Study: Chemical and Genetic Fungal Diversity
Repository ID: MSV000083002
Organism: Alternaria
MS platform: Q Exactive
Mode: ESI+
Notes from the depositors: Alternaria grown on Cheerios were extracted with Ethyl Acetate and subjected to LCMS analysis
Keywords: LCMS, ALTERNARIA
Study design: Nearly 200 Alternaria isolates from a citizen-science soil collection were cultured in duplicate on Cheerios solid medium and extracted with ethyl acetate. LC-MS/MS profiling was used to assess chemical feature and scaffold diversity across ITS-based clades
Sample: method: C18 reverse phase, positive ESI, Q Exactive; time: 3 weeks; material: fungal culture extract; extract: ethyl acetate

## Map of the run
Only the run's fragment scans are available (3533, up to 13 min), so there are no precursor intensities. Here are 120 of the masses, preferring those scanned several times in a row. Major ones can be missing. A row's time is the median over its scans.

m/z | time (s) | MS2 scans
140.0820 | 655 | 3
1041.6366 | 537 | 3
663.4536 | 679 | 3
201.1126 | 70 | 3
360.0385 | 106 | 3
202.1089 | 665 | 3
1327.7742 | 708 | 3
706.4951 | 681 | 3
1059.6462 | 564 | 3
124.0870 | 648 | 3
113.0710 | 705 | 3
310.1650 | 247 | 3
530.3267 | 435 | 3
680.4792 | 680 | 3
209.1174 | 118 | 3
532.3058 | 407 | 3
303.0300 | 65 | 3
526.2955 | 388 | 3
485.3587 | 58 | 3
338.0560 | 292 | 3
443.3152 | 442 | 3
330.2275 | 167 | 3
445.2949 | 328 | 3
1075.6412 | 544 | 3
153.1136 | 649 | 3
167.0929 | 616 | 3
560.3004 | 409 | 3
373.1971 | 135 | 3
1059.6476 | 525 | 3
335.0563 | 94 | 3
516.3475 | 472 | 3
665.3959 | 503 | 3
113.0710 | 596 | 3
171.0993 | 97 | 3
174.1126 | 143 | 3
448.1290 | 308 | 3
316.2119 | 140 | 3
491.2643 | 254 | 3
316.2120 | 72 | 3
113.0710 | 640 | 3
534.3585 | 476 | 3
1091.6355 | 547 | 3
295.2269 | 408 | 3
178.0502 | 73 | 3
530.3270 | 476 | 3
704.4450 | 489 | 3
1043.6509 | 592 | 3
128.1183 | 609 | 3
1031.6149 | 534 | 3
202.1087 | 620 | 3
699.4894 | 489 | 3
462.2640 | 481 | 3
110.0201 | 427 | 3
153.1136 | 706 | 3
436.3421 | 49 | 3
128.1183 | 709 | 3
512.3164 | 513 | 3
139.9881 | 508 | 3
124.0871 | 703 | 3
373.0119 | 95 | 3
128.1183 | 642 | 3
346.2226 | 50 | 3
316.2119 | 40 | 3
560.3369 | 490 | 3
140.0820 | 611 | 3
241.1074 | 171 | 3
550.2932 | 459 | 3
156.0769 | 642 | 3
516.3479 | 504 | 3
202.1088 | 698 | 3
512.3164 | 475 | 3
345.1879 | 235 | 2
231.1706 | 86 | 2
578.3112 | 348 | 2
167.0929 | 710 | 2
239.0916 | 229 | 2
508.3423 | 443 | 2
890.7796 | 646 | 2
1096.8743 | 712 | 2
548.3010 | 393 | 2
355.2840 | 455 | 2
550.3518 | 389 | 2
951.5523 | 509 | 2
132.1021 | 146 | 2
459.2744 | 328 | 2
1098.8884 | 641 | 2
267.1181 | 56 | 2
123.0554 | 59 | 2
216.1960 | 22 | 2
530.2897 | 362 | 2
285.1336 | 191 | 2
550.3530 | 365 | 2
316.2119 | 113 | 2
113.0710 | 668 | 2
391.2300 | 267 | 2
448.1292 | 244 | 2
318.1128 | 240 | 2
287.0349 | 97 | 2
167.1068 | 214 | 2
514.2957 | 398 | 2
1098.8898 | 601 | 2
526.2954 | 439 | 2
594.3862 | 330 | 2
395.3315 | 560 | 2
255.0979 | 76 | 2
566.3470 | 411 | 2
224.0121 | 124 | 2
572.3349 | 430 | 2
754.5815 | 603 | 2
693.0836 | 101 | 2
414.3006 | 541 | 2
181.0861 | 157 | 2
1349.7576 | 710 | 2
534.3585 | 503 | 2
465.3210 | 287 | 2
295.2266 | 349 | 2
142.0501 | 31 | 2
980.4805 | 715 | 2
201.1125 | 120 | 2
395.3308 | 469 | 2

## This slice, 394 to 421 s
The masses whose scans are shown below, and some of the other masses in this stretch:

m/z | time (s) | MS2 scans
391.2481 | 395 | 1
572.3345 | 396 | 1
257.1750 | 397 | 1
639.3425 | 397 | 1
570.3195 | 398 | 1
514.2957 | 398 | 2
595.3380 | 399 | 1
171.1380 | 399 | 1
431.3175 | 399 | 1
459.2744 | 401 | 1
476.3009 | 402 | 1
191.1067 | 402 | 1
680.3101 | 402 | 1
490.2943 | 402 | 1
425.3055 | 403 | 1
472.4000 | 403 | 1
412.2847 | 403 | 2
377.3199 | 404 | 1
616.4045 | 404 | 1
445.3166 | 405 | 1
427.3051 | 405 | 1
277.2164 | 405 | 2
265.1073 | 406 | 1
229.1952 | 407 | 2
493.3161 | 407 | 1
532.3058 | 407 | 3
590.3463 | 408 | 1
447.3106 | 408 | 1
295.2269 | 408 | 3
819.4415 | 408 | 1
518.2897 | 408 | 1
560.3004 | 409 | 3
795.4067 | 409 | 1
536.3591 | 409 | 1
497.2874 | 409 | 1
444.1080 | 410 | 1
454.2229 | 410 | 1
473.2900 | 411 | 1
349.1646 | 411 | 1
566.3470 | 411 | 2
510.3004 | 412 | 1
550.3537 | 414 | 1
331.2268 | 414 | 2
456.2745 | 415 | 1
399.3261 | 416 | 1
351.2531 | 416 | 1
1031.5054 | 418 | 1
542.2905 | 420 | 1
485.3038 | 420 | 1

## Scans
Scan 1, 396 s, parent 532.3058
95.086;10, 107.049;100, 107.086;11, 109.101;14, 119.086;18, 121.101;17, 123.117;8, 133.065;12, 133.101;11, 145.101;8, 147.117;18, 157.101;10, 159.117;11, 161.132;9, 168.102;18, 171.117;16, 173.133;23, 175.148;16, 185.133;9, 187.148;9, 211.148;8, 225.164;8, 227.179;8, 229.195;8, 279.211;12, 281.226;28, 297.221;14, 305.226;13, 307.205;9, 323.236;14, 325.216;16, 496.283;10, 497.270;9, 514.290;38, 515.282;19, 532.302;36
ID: Ion C33H42NO5+, likely [M+H]+ of C33H41NO5; structure open.
Peak formulas, by exact mass: 95.086 = C7H11+; 107.049 = C7H7O+; 107.086 = C8H11+; 109.101 = C8H13+; 119.086 = C9H11+; 123.117 = C9H15+; 133.065 = C9H9O+; 133.101 = C10H13+; 145.101 = C11H13+; 147.117 = C11H15+; 157.101 = C12H13+; 159.117 = C12H15+; 161.132 = C12H17+; 168.102 = C9H14NO2+; 171.117 = C13H15+; 173.133 = C13H17+; 175.148 = C13H19+; 185.133 = C14H17+; 187.148 = C14H19+; 211.148 = C16H19+; 225.164 = C17H21+; 227.179 = C17H23+; 229.195 = C17H25+; 279.211 = C21H27+; 281.226 = C21H29+; 297.221 = C21H29O+; 305.226 = C23H29+; 307.205 = C22H27O+; 323.236 = C23H31O+; 325.216 = C22H29O2+; 497.270 = C33H37O4+ (loss of H2O + NH3); 532.302 = C33H42NO5+ precursor

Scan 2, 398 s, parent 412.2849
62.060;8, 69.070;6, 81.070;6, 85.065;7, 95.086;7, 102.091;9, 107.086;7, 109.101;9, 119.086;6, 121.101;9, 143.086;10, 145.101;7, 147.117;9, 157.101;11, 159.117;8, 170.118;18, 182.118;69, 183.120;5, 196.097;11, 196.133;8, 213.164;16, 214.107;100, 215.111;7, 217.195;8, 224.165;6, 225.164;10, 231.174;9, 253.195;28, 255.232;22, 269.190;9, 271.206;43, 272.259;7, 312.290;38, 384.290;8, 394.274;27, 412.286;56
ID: Ion C26H38NO3+, likely [M+H]+ of C26H37NO3; structure open. Class: Prenol lipids.
Peak formulas, by exact mass: 62.060 = C2H8NO+; 69.070 = C5H9+; 81.070 = C6H9+; 85.065 = C5H9O+; 95.086 = C7H11+; 102.091 = C5H12NO+; 107.086 = C8H11+; 109.101 = C8H13+; 119.086 = C9H11+; 143.086 = C11H11+; 145.101 = C11H13+; 147.117 = C11H15+; 157.101 = C12H13+; 159.117 = C12H15+; 170.118 = C9H16NO2+; 182.118 = C10H16NO2+; 196.097 = C10H14NO3+; 196.133 = C11H18NO2+; 213.164 = C16H21+ (loss of C10H17NO3); 217.195 = C16H25+ (loss of C10H13NO3); 224.165 = C13H22NO2+ (loss of C13H16O); 225.164 = C17H21+ (loss of C9H17NO3); 231.174 = C16H23O+ (loss of C10H15NO2); 253.195 = C19H25+ (loss of C7H13NO3); 255.232 = C16H31O2+ (loss of C10H7NO); 269.190 = C19H25O+ (loss of C7H13NO2); 271.206 = C19H27O+ (loss of C7H11NO2); 384.290 = C25H38NO2+ (loss of CO); 394.274 = C26H36NO2+ (loss of H2O); 412.286 = C26H38NO3+ precursor

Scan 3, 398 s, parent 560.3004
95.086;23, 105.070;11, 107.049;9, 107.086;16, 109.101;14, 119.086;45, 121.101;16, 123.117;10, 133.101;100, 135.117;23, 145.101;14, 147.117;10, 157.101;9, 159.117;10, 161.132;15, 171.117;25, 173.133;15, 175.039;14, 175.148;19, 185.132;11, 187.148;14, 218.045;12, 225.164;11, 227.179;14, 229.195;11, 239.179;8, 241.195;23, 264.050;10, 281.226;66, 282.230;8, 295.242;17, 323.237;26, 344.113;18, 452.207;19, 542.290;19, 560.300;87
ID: Ion formula probably C34H42NO6+.
Peak formulas, by exact mass: 95.086 = C7H11+; 105.070 = C8H9+; 107.049 = C7H7O+; 107.086 = C8H11+; 109.101 = C8H13+; 119.086 = C9H11+; 123.117 = C9H15+; 133.101 = C10H13+; 135.117 = C10H15+; 145.101 = C11H13+; 147.117 = C11H15+; 157.101 = C12H13+; 159.117 = C12H15+; 161.132 = C12H17+; 171.117 = C13H15+; 173.133 = C13H17+; 175.039 = C10H7O3+; 175.148 = C13H19+; 185.132 = C14H17+; 187.148 = C14H19+; 218.045 = C11H8NO4+; 225.164 = C17H21+; 227.179 = C17H23+; 229.195 = C17H25+; 239.179 = C18H23+; 241.195 = C18H25+; 264.050 = C12H10NO6+; 281.226 = C21H29+; 295.242 = C22H31+; 323.237 = C23H31O+; 344.113 = C18H18NO6+; 452.207 = C26H30NO6+ (loss of C8H12); 542.290 = C34H40NO5+ (loss of H2O); 560.300 = C34H42NO6+ precursor

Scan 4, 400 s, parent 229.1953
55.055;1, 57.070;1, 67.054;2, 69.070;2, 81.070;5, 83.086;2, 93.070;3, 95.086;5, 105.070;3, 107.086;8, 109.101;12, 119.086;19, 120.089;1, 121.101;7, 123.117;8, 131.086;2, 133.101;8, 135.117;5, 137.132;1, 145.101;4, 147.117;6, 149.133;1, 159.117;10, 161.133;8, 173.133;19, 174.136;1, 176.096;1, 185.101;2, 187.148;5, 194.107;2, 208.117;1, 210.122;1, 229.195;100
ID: Ion formula C17H25+; adduct and structure open. May be an in-source fragment.
Peak formulas, by exact mass: 55.055 = C4H7+ (loss of C13H18); 67.054 = C5H7+ (loss of C12H18); 69.070 = C5H9+ (loss of C12H16); 81.070 = C6H9+ (loss of C11H16); 83.086 = C6H11+ (loss of C11H14); 93.070 = C7H9+ (loss of C10H16); 95.086 = C7H11+ (loss of C10H14); 105.070 = C8H9+ (loss of C9H16); 107.086 = C8H11+ (loss of C9H14); 109.101 = C8H13+ (loss of C9H12); 119.086 = C9H11+ (loss of C8H14); 123.117 = C9H15+ (loss of C8H10); 131.086 = C10H11+ (loss of C7H14); 133.101 = C10H13+ (loss of C7H12); 135.117 = C10H15+ (loss of C7H10); 145.101 = C11H13+ (loss of C6H12); 147.117 = C11H15+ (loss of C6H10); 149.133 = C11H17+ (loss of C6H8); 159.117 = C12H15+ (loss of C5H10); 161.133 = C12H17+ (loss of C5H8); 173.133 = C13H17+ (loss of C4H8); 187.148 = C14H19+ (loss of C3H6); 229.195 = C17H25+ precursor

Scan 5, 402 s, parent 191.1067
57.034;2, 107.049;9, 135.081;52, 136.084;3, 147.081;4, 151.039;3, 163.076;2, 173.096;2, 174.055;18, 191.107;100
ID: Ion formula C12H15O2+; adduct and structure open.
Peak formulas, by exact mass: 57.034 = C3H5O+ (loss of C9H10O); 107.049 = C7H7O+ (loss of C5H8O); 135.081 = C9H11O+ (loss of C3H4O); 147.081 = C10H11O+ (loss of C2H4O); 191.107 = C12H15O2+ precursor

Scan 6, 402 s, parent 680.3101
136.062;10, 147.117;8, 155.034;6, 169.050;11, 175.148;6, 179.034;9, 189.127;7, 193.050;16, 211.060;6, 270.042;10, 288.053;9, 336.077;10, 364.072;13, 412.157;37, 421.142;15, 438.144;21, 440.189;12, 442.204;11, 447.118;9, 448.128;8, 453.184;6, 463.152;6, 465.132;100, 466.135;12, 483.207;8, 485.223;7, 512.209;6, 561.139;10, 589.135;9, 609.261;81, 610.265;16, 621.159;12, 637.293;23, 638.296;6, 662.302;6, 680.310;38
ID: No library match. No confident formula. Small ions: 169.050 C8H9O4+, 155.034 C7H7O4+, 147.117 C11H15+, 136.062 C5H6N5+.

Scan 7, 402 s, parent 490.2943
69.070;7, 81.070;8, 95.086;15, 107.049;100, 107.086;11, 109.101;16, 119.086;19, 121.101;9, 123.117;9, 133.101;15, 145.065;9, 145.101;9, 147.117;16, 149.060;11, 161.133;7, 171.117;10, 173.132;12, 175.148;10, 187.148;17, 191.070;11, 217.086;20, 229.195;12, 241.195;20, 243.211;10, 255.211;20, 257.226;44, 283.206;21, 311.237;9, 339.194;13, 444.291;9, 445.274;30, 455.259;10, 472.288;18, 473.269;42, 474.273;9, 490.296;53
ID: Ion formula C31H40NO4+; adduct and structure open.
Peak formulas, by exact mass: 69.070 = C5H9+; 81.070 = C6H9+; 95.086 = C7H11+; 107.049 = C7H7O+; 107.086 = C8H11+; 109.101 = C8H13+; 119.086 = C9H11+; 123.117 = C9H15+; 133.101 = C10H13+; 145.065 = C10H9O+; 145.101 = C11H13+; 147.117 = C11H15+; 149.060 = C9H9O2+; 161.133 = C12H17+; 171.117 = C13H15+; 173.132 = C13H17+; 175.148 = C13H19+; 187.148 = C14H19+; 191.070 = C11H11O3+; 217.086 = C13H13O3+; 229.195 = C17H25+; 241.195 = C18H25+; 243.211 = C18H27+; 255.211 = C19H27+; 257.226 = C19H29+; 283.206 = C20H27O+; 311.237 = C22H31O+ (loss of C9H9NO3); 444.291 = C30H38NO2+ (loss of CH2O2); 445.274 = C30H37O3+ (loss of CH3NO); 455.259 = C31H35O3+ (loss of H2O + NH3); 473.269 = C31H37O4+ (loss of NH3); 490.296 = C31H40NO4+ precursor

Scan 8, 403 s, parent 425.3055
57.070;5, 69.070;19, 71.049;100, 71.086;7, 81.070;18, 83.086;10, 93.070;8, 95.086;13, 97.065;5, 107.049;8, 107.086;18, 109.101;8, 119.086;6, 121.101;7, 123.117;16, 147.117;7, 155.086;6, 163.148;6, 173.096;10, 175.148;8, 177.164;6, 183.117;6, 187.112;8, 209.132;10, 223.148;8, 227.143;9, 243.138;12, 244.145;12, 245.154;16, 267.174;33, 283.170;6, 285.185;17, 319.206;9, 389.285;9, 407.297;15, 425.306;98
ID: Ion formula C28H41O3+; adduct and structure open.
Peak formulas, by exact mass: 57.070 = C4H9+; 69.070 = C5H9+; 71.049 = C4H7O+; 71.086 = C5H11+; 81.070 = C6H9+; 83.086 = C6H11+; 93.070 = C7H9+; 95.086 = C7H11+; 97.065 = C6H9O+; 107.049 = C7H7O+; 107.086 = C8H11+; 109.101 = C8H13+; 119.086 = C9H11+; 123.117 = C9H15+; 147.117 = C11H15+; 155.086 = C12H11+; 163.148 = C12H19+; 173.096 = C12H13O+; 175.148 = C13H19+; 177.164 = C13H21+; 183.117 = C14H15+; 187.112 = C13H15O+; 209.132 = C16H17+; 223.148 = C17H19+; 227.143 = C16H19O+ (loss of C12H22O2); 243.138 = C16H19O2+ (loss of C12H22O); 244.145 = C16H20O2+•; 245.154 = C16H21O2+ (loss of C12H20O); 267.174 = C19H23O+ (loss of C9H18O2); 283.170 = C19H23O2+ (loss of C9H18O); 285.185 = C19H25O2+ (loss of C9H16O); 389.285 = C28H37O+ (loss of 2 H2O); 425.306 = C28H41O3+ precursor

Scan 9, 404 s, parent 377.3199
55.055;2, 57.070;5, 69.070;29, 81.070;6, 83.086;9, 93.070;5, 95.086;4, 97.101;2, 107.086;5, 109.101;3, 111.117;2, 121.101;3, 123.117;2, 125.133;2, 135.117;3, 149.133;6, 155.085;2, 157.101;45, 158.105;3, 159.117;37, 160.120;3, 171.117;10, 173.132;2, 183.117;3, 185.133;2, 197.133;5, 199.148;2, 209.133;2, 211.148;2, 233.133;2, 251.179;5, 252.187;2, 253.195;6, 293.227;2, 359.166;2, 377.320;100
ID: Ion formula C28H41+; adduct and structure open.
Chance of each structure for C28H44O2 [M+H-2H2O]+: CC1=C(C=CC2=CCCC3(C)C2CCC3C(C)C=CC(C)C(C)C)CC(O)CC1O, p=6%; CC(C)C(C)C=CC(C)C1CCC2C3=C(CCC21C)C1(C)CCC(O)CC1(O)C=C3 (in silico), p=5%; other, p=89%
Peak formulas, by exact mass: 55.055 = C4H7+; 57.070 = C4H9+; 69.070 = C5H9+; 81.070 = C6H9+; 83.086 = C6H11+; 93.070 = C7H9+; 95.086 = C7H11+; 97.101 = C7H13+; 107.086 = C8H11+; 109.101 = C8H13+; 123.117 = C9H15+; 125.133 = C9H17+; 135.117 = C10H15+; 149.133 = C11H17+; 155.085 = C12H11+; 157.101 = C12H13+; 159.117 = C12H15+; 171.117 = C13H15+; 173.132 = C13H17+; 183.117 = C14H15+ (loss of C14H26); 185.133 = C14H17+ (loss of C14H24); 197.133 = C15H17+ (loss of C13H24); 211.148 = C16H19+ (loss of C12H22); 251.179 = C19H23+ (loss of C9H18); 253.195 = C19H25+ (loss of C9H16); 377.320 = C28H41+ precursor

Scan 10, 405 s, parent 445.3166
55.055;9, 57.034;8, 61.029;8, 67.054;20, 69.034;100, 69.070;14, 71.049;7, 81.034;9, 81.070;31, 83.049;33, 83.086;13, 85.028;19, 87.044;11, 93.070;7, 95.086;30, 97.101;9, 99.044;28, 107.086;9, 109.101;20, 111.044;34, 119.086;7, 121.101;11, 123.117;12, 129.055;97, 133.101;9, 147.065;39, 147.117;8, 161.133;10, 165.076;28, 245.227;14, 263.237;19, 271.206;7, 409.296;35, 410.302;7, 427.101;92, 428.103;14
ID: A weak lead: FA 18:2 ester of mannitol, C24H44O7, [M+H]+.
Peak formulas, by exact mass: 55.055 = C4H7+; 57.034 = C3H5O+; 61.029 = C2H5O2+; 67.054 = C5H7+; 69.034 = C4H5O+; 69.070 = C5H9+; 71.049 = C4H7O+; 81.034 = C5H5O+; 81.070 = C6H9+; 83.049 = C5H7O+; 83.086 = C6H11+; 85.028 = C4H5O2+; 87.044 = C4H7O2+; 93.070 = C7H9+; 95.086 = C7H11+; 97.101 = C7H13+; 99.044 = C5H7O2+; 107.086 = C8H11+; 109.101 = C8H13+; 111.044 = C6H7O2+; 119.086 = C9H11+; 123.117 = C9H15+; 129.055 = C6H9O3+; 133.101 = C10H13+; 147.065 = C6H11O4+; 147.117 = C11H15+; 161.133 = C12H17+; 165.076 = C6H13O5+; 263.237 = C18H31O+ (loss of C6H14O6); 409.296 = C24H41O5+ (loss of 2 H2O)

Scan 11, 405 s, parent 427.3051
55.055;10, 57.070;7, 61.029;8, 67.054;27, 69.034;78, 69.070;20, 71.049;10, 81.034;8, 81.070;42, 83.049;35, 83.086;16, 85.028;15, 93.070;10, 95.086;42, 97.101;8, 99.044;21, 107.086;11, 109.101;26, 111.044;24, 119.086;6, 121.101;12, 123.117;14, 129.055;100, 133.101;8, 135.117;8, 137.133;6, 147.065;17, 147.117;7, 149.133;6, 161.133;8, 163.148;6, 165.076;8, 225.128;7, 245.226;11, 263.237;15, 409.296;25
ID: Comes out with scan 10, and the two masses fit one molecule, C24H44O7, as [M+H]+ there and [M+H-H2O]+ here. The ion is then C24H43O6+.
Chance of each structure: CCCCCC=CCC=CCCCCCCCC(=O)OC(CO)C1OCC(O)C1O as [M+H]+, p=9%; CCCCCCC(O)CC=CCCCCCCCC(=O)OC(CO)C1OCC(O)C1O as [M+H-H2O]+, p=4%; other, p=87%
Peak formulas, by exact mass: 55.055 = C4H7+; 57.070 = C4H9+; 61.029 = C2H5O2+; 67.054 = C5H7+; 69.034 = C4H5O+; 69.070 = C5H9+; 71.049 = C4H7O+; 81.034 = C5H5O+; 81.070 = C6H9+; 83.049 = C5H7O+; 83.086 = C6H11+; 85.028 = C4H5O2+; 93.070 = C7H9+; 95.086 = C7H11+; 97.101 = C7H13+; 99.044 = C5H7O2+; 107.086 = C8H11+; 109.101 = C8H13+; 111.044 = C6H7O2+; 119.086 = C9H11+; 123.117 = C9H15+; 129.055 = C6H9O3+; 133.101 = C10H13+; 135.117 = C10H15+; 137.133 = C10H17+; 147.065 = C6H11O4+; 147.117 = C11H15+; 149.133 = C11H17+; 161.133 = C12H17+; 163.148 = C12H19+; 165.076 = C6H13O5+; 225.128 = C16H17O+; 245.226 = C18H29+ (loss of C6H14O6); 263.237 = C18H31O+ (loss of C6H12O5); 409.296 = C24H41O5+ (loss of H2O)

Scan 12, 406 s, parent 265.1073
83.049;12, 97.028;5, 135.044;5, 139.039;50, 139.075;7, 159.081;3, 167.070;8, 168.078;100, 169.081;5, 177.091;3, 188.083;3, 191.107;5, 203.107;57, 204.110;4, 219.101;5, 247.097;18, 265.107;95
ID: Ion formula C14H17O5+; adduct and structure open.
Peak formulas, by exact mass: 83.049 = C5H7O+ (loss of C9H10O4); 97.028 = C5H5O2+ (loss of C9H12O3); 135.044 = C8H7O2+ (loss of C6H10O3); 139.039 = C7H7O3+ (loss of C7H10O2); 139.075 = C8H11O2+ (loss of C6H6O3); 167.070 = C9H11O3+ (loss of C5H6O2); 168.078 = C9H12O3+•; 191.107 = C12H15O2+ (loss of C2H2O3); 203.107 = C13H15O2+ (loss of CH2O3); 219.101 = C13H15O3+ (loss of CH2O2); 247.097 = C14H15O4+ (loss of H2O); 265.107 = C14H17O5+ precursor

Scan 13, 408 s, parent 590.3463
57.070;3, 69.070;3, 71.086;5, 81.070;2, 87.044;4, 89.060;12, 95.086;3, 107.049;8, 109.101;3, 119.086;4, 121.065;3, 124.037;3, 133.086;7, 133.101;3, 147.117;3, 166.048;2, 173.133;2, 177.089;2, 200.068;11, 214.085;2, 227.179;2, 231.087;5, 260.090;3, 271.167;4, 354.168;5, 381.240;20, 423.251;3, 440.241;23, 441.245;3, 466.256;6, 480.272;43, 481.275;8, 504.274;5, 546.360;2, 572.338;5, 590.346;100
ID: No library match. Ranked ion formulas (unconfirmed): C29H53NO9P+, score 0.76. If right, neutral C29H52NO9P, [M+H]+. Under C29H53NO9P+: peaks explained: 504.274 C24H43NO8P+, 480.272 C22H43NO8P+, 466.256 C21H41NO8P+, 440.241 C19H39NO8P+, 423.251 C20H40O7P+, 381.240 C18H38O6P+, 354.168 C14H29NO7P+, 271.167 C11H28O5P+, 260.090 C7H19NO7P+, 231.087 C10H15O6+, 227.179 C17H23+, 200.068 C5H15NO5P+, 173.133 C13H17+, 147.117 C11H15+, 133.101 C10H13+, 133.086 C6H13O3+, 121.065 C8H9O+, 119.086 C9H11+, 109.101 C8H13+, 107.049 C7H7O+, 95.086 C7H11+, 89.060 C4H9O2+, 87.044 C4H7O2+, 81.070 C6H9+, 71.086 C5H11+, 69.070 C5H9+, 57.070 C4H9+.

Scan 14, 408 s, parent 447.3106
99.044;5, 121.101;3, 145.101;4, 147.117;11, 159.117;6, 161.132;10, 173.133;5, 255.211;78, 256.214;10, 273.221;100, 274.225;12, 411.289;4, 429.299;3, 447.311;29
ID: Ion formula C27H43O5+; adduct and structure open. Class: Steroids and steroid derivatives.
Peak formulas, by exact mass: 99.044 = C5H7O2+; 145.101 = C11H13+; 147.117 = C11H15+; 159.117 = C12H15+; 161.132 = C12H17+; 173.133 = C13H17+; 255.211 = C19H27+ (loss of C8H16O5); 273.221 = C19H29O+ (loss of C8H14O4); 411.289 = C27H39O3+ (loss of 2 H2O); 447.311 = C27H43O5+ precursor

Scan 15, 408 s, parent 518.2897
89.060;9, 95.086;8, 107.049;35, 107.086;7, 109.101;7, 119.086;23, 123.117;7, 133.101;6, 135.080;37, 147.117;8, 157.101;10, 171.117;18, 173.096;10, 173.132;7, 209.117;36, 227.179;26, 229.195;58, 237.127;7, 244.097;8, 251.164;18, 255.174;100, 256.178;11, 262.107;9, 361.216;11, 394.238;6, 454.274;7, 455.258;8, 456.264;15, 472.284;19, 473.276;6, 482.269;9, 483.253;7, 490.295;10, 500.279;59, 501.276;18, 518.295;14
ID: Ion formula C32H40NO5+; adduct and structure open.
Peak formulas, by exact mass: 95.086 = C7H11+; 107.049 = C7H7O+; 107.086 = C8H11+; 109.101 = C8H13+; 119.086 = C9H11+; 123.117 = C9H15+; 133.101 = C10H13+; 135.080 = C9H11O+; 147.117 = C11H15+; 157.101 = C12H13+; 171.117 = C13H15+; 173.096 = C12H13O+; 173.132 = C13H17+; 209.117 = C12H17O3+; 227.179 = C17H23+; 229.195 = C17H25+; 237.127 = C17H17O+; 244.097 = C14H14NO3+; 251.164 = C15H23O3+; 255.174 = C18H23O+; 262.107 = C14H16NO4+; 361.216 = C25H29O2+ (loss of C7H11NO3); 394.238 = C25H32NO3+ (loss of C7H8O2); 454.274 = C31H36NO2+ (loss of CH2O2 + H2O); 455.258 = C31H35O3+ (loss of CH5NO2); 472.284 = C31H38NO3+ (loss of CH2O2); 482.269 = C32H36NO3+ (loss of 2 H2O); 483.253 = C32H35O4+ (loss of H2O + NH3); 490.295 = C31H40NO4+ (loss of CO); 500.279 = C32H38NO4+ (loss of H2O); 518.295 = C32H40NO5+ precursor

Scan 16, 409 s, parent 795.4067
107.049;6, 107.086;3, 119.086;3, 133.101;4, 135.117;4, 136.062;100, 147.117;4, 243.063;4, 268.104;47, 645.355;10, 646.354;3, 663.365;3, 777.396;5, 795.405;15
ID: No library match. No confident formula. Small ions: 136.062 C5H6N5+, 107.049 C7H7O+.

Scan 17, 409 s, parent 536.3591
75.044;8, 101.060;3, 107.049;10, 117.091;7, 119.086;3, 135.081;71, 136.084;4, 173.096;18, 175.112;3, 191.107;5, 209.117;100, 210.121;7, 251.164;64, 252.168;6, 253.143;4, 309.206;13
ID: Ion C30H50NO7+, likely [M+NH4]+ of C30H46O7; structure open. Class: Benzene and substituted derivatives.
Peak formulas, by exact mass: 75.044 = C3H7O2+; 107.049 = C7H7O+; 117.091 = C6H13O2+; 135.081 = C9H11O+; 173.096 = C12H13O+; 191.107 = C12H15O2+; 209.117 = C12H17O3+; 251.164 = C15H23O3+; 253.143 = C14H21O4+; 309.206 = C18H29O4+

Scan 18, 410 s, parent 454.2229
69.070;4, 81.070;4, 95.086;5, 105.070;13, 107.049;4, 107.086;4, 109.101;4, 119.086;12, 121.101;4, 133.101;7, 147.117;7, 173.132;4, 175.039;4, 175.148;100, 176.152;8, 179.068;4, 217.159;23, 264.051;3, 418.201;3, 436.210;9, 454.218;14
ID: Ion formula C26H32NO6+; adduct and structure open.
Peak formulas, by exact mass: 69.070 = C5H9+; 95.086 = C7H11+; 105.070 = C8H9+; 107.049 = C7H7O+; 107.086 = C8H11+; 119.086 = C9H11+; 133.101 = C10H13+; 147.117 = C11H15+; 175.039 = C10H7O3+; 175.148 = C13H19+; 217.159 = C15H21O+; 454.218 = C26H32NO6+ precursor

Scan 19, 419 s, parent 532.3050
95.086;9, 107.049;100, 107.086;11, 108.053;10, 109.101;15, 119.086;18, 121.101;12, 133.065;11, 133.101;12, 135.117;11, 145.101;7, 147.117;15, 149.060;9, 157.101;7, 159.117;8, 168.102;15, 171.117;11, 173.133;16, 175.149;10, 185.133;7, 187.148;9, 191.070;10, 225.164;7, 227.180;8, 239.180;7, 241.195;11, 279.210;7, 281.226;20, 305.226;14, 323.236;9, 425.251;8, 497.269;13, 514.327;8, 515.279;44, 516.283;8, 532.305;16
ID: Ion C33H42NO5+, likely [M+H]+ of C33H41NO5; structure open.
Peak formulas, by exact mass: 95.086 = C7H11+; 107.049 = C7H7O+; 107.086 = C8H11+; 109.101 = C8H13+; 119.086 = C9H11+; 133.065 = C9H9O+; 133.101 = C10H13+; 135.117 = C10H15+; 145.101 = C11H13+; 147.117 = C11H15+; 149.060 = C9H9O2+; 157.101 = C12H13+; 159.117 = C12H15+; 168.102 = C9H14NO2+; 171.117 = C13H15+; 173.133 = C13H17+; 175.149 = C13H19+; 185.133 = C14H17+; 187.148 = C14H19+; 191.070 = C11H11O3+; 225.164 = C17H21+; 227.180 = C17H23+; 239.180 = C18H23+; 241.195 = C18H25+; 279.210 = C21H27+; 281.226 = C21H29+; 305.226 = C23H29+; 497.269 = C33H37O4+ (loss of H2O + NH3); 515.279 = C33H39O5+ (loss of NH3); 532.305 = C33H42NO5+ precursor

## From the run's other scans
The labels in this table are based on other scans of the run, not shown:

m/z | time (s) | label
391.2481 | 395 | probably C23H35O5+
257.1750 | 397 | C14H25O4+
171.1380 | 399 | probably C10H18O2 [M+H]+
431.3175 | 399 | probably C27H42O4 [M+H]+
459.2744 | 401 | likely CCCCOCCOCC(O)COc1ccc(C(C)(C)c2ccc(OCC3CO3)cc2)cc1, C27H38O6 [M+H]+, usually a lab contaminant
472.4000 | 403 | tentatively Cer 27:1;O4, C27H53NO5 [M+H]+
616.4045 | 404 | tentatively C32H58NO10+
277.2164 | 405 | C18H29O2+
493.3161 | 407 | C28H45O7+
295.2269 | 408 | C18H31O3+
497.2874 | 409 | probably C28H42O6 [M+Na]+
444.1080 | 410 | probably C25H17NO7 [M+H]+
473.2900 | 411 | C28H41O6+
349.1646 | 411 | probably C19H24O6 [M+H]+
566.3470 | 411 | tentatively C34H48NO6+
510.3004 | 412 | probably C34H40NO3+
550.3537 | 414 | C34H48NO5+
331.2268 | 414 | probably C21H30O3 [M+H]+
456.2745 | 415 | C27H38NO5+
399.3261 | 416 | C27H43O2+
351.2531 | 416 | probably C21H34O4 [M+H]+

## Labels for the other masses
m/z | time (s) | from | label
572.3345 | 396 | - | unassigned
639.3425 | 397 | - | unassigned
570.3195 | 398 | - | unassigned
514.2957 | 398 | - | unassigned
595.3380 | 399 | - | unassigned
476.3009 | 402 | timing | probably [M+NH4]+ of the molecule that gives 459.2744 (C27H38O6), usually a lab contaminant
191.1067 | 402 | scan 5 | C12H15O2+
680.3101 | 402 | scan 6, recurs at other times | unassigned (perhaps background, or a peak's tail)
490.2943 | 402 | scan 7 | C31H40NO4+
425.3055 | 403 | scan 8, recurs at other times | C28H41O3+ (perhaps background, or a peak's tail)
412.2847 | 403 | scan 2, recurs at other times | probably C26H37NO3 [M+H]+ (perhaps background, or a peak's tail)
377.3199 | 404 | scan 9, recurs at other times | C28H41+ (perhaps background, or a peak's tail)
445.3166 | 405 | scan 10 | tentatively FA 18:2 ester of mannitol, C24H44O7 [M+H]+
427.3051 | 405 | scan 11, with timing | probably [M+H-H2O]+ of the molecule that gives 445.3166 (tentatively FA 18:2 ester of mannitol)
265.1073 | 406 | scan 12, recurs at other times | C14H17O5+ (perhaps background, or a peak's tail)
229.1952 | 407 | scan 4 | C17H25+
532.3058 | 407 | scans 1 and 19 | probably C33H41NO5 [M+H]+
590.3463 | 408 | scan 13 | unassigned
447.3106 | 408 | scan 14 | C27H43O5+
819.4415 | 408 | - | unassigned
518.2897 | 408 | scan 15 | C32H40NO5+
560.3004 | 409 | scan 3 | tentatively C34H42NO6+
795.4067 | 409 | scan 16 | unassigned
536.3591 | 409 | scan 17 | probably C30H46O7 [M+NH4]+
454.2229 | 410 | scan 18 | C26H32NO6+
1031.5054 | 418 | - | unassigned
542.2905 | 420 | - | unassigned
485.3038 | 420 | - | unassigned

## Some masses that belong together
- At 401 s, 2 masses probably come from one molecule, likely CCCCOCCOCC(O)COc1ccc(C(C)(C)c2ccc(OCC3CO3)cc2)cc1 (C27H38O6), usually a lab contaminant: 459.2744 [M+H]+ and 476.3009 [M+NH4]+.
- At 405 s, 2 masses probably come from one molecule, tentatively FA 18:2 ester of mannitol (C24H44O7): 445.3166 [M+H]+ and 427.3051 [M+H-H2O]+.